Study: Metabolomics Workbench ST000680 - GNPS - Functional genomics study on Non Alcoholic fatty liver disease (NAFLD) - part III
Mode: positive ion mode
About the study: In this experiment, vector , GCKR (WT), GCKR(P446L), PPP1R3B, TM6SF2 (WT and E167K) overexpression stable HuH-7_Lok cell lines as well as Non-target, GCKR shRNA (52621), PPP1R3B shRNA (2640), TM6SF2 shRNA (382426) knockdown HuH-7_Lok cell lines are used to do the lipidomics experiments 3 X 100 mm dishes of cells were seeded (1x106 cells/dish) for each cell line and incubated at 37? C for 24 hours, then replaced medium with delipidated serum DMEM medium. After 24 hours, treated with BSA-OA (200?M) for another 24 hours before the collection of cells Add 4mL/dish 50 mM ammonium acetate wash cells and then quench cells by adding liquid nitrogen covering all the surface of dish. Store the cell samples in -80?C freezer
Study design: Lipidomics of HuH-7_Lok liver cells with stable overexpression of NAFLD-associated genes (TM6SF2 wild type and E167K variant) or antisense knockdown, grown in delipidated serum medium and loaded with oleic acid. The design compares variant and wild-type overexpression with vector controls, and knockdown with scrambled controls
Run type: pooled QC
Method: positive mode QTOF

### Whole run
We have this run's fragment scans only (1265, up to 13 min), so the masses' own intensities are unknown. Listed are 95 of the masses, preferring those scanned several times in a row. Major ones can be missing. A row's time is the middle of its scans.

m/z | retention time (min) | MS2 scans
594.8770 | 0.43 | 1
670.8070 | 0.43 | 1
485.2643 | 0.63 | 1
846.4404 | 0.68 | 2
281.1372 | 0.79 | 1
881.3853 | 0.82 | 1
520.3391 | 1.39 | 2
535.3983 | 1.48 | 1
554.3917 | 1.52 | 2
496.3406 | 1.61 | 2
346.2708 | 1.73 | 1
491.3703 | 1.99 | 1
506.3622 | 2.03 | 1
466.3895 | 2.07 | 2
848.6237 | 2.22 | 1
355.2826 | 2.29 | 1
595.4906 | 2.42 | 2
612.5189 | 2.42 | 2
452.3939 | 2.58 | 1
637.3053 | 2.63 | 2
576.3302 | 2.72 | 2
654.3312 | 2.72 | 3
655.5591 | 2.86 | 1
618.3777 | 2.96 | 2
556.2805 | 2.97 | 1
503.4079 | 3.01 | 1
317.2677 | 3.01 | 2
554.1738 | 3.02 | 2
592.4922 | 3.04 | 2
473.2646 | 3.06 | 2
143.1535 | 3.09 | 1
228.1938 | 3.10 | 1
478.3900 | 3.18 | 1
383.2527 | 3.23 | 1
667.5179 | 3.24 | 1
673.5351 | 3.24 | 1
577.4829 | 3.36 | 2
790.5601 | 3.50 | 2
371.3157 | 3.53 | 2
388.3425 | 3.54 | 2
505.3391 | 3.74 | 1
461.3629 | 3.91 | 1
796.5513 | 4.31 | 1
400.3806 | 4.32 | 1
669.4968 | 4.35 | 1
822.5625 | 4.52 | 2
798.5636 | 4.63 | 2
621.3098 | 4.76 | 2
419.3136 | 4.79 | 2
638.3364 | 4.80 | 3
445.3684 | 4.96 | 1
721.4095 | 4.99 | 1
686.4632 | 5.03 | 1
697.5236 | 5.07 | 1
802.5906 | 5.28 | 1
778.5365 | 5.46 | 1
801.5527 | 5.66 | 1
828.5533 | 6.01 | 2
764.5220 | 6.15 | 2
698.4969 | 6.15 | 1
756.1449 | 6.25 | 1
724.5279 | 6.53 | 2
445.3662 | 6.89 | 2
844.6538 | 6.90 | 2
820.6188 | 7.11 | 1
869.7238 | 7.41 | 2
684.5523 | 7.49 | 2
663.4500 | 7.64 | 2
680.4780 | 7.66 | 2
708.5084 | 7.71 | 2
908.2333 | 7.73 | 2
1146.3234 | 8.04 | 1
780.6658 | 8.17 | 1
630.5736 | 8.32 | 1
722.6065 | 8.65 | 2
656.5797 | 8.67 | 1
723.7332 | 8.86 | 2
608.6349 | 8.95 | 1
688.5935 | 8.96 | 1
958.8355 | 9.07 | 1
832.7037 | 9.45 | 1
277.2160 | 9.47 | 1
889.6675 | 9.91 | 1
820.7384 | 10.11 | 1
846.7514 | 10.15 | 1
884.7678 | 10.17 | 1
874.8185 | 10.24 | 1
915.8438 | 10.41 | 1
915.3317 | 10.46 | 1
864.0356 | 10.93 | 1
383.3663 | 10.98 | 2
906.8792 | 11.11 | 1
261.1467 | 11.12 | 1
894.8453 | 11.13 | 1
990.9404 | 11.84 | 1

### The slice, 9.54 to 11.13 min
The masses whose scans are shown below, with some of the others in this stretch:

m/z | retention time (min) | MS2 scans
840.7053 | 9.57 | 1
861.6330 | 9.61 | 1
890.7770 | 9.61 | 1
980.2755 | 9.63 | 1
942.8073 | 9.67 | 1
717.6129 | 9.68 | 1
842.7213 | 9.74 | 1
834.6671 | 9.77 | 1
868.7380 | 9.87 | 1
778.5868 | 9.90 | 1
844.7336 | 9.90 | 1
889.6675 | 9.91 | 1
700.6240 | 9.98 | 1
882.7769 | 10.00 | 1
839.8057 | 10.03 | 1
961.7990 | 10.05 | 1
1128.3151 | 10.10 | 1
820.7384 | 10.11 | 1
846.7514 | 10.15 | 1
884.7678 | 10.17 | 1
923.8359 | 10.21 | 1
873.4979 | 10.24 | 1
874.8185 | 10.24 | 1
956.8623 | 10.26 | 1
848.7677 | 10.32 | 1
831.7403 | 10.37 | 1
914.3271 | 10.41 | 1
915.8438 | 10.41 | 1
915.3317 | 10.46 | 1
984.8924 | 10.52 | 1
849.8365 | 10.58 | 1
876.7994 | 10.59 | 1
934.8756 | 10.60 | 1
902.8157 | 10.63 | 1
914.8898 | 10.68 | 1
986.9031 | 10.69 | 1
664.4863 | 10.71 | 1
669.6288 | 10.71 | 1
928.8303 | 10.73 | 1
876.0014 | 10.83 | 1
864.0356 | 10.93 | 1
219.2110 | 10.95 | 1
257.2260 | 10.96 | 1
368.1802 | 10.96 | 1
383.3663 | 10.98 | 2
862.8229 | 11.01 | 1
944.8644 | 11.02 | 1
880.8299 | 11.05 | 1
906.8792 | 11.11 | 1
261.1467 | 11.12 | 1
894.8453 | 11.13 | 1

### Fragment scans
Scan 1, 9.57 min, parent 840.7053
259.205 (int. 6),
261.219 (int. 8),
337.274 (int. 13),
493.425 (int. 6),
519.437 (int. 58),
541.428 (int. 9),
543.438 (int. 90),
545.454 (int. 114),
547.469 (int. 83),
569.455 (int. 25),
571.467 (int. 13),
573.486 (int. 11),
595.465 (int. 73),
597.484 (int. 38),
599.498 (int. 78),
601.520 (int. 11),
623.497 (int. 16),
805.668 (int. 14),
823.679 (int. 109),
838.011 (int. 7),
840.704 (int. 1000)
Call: triacylglycerol; TG 50:6; C53H90O6; [M+NH4]+.
Fragment ions:
259.205 = C18H27O+
261.219 = C18H29O+
337.274 = C21H37O3+
493.425 = C31H57O4+
541.428 = C35H57O4+
543.438 = C35H59O4+
545.454 = C35H61O4+
547.469 = C35H63O4+
569.455 = C37H61O4+
573.486 = C37H65O4+
597.484 = C39H65O4+
601.520 = C39H69O4+
805.668 = C53H89O5+ loss of H2O + NH3
823.679 = C53H91O6+ loss of NH3
840.704 = C53H94NO6+ (precursor)

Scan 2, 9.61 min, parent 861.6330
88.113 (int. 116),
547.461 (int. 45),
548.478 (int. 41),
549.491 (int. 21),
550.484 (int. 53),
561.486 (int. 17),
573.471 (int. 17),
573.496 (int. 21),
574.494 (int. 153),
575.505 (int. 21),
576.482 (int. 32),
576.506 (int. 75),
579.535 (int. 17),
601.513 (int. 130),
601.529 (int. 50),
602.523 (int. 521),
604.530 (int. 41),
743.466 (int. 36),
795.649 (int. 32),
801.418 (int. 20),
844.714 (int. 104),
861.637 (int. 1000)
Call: Elutes with scan 1, and together they fit one molecule, C53H90O6, as [M+NH4]+ there and [M+K]+ here. The ion is then C53H90KO6+.
Fragment ions:
547.461 = C37H64K+
550.484 = C37H67K+•
574.494 = C37H66O4+•
575.505 = C37H67O4+
576.506 = C39H69K+•
601.513 = C41H70K+
601.529 = C38H74KO2+
795.649 = C51H87O6+ loss of C2H3K
861.637 = C53H90KO6+ (precursor)

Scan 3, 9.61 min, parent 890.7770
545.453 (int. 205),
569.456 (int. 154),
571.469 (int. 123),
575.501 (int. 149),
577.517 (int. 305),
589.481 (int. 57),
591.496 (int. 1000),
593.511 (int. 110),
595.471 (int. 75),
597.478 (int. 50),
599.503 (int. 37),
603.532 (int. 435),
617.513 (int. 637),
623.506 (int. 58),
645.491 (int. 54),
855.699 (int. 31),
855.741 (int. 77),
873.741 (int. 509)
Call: Best ion formula, uncertain: C55H104NO7+.
Fragment ions:
545.453 = C35H61O4+
575.501 = C37H67O4+
577.517 = C37H69O4+
589.481 = C37H65O5+
591.496 = C37H67O5+
593.511 = C37H69O5+
603.532 = C39H71O4+
617.513 = C39H69O5+
855.741 = C55H99O6+ loss of H2O + NH3

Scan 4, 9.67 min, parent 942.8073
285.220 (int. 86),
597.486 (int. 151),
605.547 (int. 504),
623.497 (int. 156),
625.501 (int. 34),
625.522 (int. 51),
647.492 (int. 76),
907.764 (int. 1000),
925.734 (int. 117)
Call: Best ion formula, uncertain: C59H108NO7+.

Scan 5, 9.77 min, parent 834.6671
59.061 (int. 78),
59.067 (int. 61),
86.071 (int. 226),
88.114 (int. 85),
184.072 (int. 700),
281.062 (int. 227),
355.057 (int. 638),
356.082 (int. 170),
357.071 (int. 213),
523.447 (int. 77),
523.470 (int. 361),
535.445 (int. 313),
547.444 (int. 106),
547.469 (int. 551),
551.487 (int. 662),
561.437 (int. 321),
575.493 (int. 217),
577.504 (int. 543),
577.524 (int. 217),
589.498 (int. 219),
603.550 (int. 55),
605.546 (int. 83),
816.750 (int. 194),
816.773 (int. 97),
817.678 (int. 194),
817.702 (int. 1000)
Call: Fragments with one fitting formula: 86.071 C3H8N3+, 59.061 C2H7N2+. Formula: undetermined. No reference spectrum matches.

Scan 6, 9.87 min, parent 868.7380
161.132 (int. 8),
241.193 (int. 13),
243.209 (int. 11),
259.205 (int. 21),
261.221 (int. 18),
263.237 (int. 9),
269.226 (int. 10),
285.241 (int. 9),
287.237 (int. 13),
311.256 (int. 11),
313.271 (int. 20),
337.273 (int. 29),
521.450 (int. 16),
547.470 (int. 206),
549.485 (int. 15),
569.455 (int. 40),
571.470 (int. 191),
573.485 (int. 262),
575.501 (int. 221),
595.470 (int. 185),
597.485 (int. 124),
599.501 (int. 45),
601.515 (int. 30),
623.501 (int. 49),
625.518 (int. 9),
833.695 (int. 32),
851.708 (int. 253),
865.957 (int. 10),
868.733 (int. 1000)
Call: triacylglycerol; TG 52:6; C55H94O6; [M+NH4]+.
Fragment ions:
259.205 = C18H27O+
261.221 = C18H29O+
287.237 = C20H31O+
313.271 = C19H37O3+
337.273 = C21H37O3+
547.470 = C35H63O4+
549.485 = C35H65O4+
569.455 = C37H61O4+
571.470 = C37H63O4+
573.485 = C37H65O4+
575.501 = C37H67O4+
595.470 = C39H63O4+
597.485 = C39H65O4+
599.501 = C39H67O4+
601.515 = C39H69O4+
623.501 = C41H67O4+
833.695 = C55H93O5+ loss of H2O + NH3
851.708 = C55H95O6+ loss of NH3
868.733 = C55H98NO6+ (precursor)

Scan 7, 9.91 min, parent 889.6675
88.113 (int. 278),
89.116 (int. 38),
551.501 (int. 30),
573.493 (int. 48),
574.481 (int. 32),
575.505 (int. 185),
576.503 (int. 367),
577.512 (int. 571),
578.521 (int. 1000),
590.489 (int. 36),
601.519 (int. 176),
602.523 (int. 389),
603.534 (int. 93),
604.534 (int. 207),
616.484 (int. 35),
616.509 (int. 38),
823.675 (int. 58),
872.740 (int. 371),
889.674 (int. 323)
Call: Elutes with scan 6, and together they fit one molecule, C55H94O6, as [M+NH4]+ there and [M+K]+ here. The ion is then C55H94KO6+.
Fragment ions:
575.505 = C37H67O4+
576.503 = C39H69K+•
577.512 = C39H70K+
578.521 = C39H71K+•
601.519 = C39H69O4+
602.523 = C39H70O4+•
603.534 = C39H71O4+
604.534 = C41H73K+•
889.674 = C55H94KO6+ (precursor)

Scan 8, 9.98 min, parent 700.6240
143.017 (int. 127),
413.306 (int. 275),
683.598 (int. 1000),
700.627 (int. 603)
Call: [M+NH4]+ of C42H82O4S; a weak lead is octadecyl 3-(3-octadecoxy-3-oxopropyl)sulfanylpropanoate, CCCCCCCCCCCCCCCCCCOC(=O)CCSCCC(=O)OCCCCCCCCCCCCCCCCCC or something close to it. (p = 0.52).
Fragment ions:
143.017 = C6H7O2S+
683.598 = C42H83O4S+ loss of NH3
700.627 = C42H86NO4S+ (precursor)

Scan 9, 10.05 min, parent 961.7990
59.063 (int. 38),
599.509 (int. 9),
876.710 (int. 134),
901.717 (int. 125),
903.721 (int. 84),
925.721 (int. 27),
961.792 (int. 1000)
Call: Best ion formula, uncertain: C61H105N2O6+. This ion alone may not settle the call. (p = 0.79).
Fragment ions:
876.710 = C56H94NO6+ loss of C5H11N
901.717 = C58H95NO6+•
903.721 = C57H95N2O6+ loss of C4H10
961.792 = C61H105N2O6+ (precursor)

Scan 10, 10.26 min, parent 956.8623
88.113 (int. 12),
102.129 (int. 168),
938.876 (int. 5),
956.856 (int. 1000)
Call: Best ion formula, uncertain: C61H114NO6+. (p = 0.89) Likely class: Glycerolipids.

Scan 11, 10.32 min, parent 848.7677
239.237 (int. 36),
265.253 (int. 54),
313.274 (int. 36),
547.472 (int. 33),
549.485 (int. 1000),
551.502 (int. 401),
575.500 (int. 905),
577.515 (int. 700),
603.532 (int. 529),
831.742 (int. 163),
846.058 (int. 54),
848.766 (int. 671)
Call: Lipid: TG 50:2 (C53H98O6, [M+NH4]+). Sum composition; the individual chains are not resolved.
Fragment ions:
265.253 = C18H33O+
549.485 = C35H65O4+
551.502 = C35H67O4+
575.500 = C37H67O4+
577.515 = C37H69O4+
603.532 = C39H71O4+
831.742 = C53H99O6+ loss of NH3
848.766 = C53H102NO6+ (precursor)

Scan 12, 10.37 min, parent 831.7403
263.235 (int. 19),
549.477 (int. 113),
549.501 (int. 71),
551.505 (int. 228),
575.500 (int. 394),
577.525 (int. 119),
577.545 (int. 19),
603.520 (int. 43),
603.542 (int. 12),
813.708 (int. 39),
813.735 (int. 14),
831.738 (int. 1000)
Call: Comes out with scan 11, and together they fit one molecule, C53H98O6, as [M+NH4]+ there and [M+H]+ here. That would make the ion C53H99O6+.
Fragment ions:
263.235 = C18H31O+
551.505 = C35H67O4+
575.500 = C37H67O4+
831.738 = C53H99O6+ (precursor)

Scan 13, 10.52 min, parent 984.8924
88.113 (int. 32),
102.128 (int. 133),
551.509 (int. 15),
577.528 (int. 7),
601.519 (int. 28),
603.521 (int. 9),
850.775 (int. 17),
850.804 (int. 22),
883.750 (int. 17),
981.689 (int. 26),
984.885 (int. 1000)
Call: Fragments with one fitting formula: 102.128 C6H16N+, 88.113 C5H14N+. Formula: undetermined. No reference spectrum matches.

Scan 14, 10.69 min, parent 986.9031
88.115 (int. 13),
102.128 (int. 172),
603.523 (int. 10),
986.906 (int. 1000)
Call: Best ion formula, uncertain: C63H120NO6+. (p = 0.80) Likely class: Glycerolipids.

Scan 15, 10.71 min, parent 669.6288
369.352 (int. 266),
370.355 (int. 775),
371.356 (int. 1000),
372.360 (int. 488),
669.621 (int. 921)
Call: Tentative formulas, best first: C44H81N2O2+ 0.29. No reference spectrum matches.

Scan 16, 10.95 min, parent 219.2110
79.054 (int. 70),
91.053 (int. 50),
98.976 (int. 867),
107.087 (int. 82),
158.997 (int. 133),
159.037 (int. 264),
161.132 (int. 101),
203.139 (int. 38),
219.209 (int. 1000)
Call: Fragments with one fitting formula: 161.132 C12H17+, 79.054 C6H7+. Formula: undetermined. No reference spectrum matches.

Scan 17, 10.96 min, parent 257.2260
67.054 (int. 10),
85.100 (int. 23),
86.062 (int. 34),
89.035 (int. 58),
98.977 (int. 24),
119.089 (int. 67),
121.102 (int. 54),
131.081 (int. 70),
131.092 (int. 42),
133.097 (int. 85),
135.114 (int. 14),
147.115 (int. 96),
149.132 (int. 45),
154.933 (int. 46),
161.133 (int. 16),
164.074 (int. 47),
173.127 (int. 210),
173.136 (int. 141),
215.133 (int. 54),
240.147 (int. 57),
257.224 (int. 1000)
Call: Fragments with one fitting formula: 161.133 C12H17+, 149.132 C11H17+, 121.102 C9H13+, 85.100 C6H13+. Formula: undetermined. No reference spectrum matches.

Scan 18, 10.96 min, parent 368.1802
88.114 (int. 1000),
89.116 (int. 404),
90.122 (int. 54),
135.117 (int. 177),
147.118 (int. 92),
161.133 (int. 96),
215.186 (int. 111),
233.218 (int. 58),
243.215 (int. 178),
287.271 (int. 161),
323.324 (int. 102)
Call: Fragments with one fitting formula: 161.133 C12H17+, 135.117 C10H15+. Formula: undetermined. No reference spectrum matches.

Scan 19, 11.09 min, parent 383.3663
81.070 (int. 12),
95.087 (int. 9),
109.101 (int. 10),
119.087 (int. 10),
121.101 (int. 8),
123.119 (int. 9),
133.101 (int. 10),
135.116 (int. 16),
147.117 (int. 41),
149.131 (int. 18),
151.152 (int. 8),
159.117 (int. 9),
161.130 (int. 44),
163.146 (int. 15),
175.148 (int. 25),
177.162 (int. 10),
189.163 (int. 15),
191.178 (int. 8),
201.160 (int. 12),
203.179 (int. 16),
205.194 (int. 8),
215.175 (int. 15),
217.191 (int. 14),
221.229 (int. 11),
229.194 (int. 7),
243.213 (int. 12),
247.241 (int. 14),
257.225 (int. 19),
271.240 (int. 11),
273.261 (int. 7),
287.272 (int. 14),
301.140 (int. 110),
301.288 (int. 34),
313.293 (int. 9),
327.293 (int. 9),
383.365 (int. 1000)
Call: Ion formula C28H47+; adduct and structure open.

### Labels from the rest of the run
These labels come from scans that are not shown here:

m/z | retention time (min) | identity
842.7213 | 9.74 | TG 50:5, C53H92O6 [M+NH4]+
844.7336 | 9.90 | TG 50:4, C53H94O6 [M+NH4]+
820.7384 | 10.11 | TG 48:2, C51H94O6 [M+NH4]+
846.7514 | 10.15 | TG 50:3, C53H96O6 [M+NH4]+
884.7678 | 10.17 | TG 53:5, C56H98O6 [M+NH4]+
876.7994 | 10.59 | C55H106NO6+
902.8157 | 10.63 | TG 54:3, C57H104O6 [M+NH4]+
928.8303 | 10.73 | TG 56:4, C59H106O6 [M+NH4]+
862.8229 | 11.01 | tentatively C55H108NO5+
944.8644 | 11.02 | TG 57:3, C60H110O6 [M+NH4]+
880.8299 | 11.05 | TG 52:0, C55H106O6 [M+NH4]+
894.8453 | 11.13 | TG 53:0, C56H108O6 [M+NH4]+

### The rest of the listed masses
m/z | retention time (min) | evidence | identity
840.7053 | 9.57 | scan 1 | TG 50:6, C53H90O6 [M+NH4]+
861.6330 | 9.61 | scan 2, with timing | probably [M+K]+ of the molecule that gives 840.7053 (TG 50:6)
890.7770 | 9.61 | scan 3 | tentatively C55H104NO7+
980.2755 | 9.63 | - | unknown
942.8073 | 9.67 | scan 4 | tentatively C59H108NO7+
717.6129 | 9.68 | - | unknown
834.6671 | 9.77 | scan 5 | unknown
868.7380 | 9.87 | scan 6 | TG 52:6, C55H94O6 [M+NH4]+
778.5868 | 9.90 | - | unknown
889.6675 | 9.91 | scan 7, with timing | probably [M+K]+ of the molecule that gives 868.7380 (TG 52:6)
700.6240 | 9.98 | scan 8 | tentatively octadecyl 3-(3-octadecoxy-3-oxopropyl)sulfanylpropanoate or an isomer, C42H82O4S [M+NH4]+, usually a lab contaminant
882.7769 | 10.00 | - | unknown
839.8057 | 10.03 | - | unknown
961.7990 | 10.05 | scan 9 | tentatively C61H105N2O6+
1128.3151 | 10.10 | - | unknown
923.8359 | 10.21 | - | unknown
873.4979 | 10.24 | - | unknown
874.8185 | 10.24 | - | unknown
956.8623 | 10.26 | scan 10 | tentatively C61H114NO6+
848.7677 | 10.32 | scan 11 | TG 50:2, C53H98O6 [M+NH4]+
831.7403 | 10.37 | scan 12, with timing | probably [M+H]+ of the molecule that gives 848.7677 (TG 50:2)
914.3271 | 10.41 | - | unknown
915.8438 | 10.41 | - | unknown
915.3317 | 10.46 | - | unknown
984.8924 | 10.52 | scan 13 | unknown
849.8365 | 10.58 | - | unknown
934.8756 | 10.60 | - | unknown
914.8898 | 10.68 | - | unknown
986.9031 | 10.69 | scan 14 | tentatively C63H120NO6+
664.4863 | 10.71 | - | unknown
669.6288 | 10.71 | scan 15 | unknown
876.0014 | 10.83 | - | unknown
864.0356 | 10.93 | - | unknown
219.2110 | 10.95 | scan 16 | unknown
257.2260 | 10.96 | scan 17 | unknown
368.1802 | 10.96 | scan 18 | unknown
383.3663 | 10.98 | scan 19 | probably C28H47+
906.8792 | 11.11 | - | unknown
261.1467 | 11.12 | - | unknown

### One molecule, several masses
- At 9.57 min, 2 masses probably come from one molecule, TG 50:6 (C53H90O6): 840.7053 [M+NH4]+ and 861.6330 [M+K]+.
- At 9.87 min, 2 masses probably come from one molecule, TG 52:6 (C55H94O6): 868.7380 [M+NH4]+ and 889.6675 [M+K]+.
- At 10.32 min, 2 masses probably come from one molecule, TG 50:2 (C53H98O6): 848.7677 [M+NH4]+ and 831.7403 [M+H]+.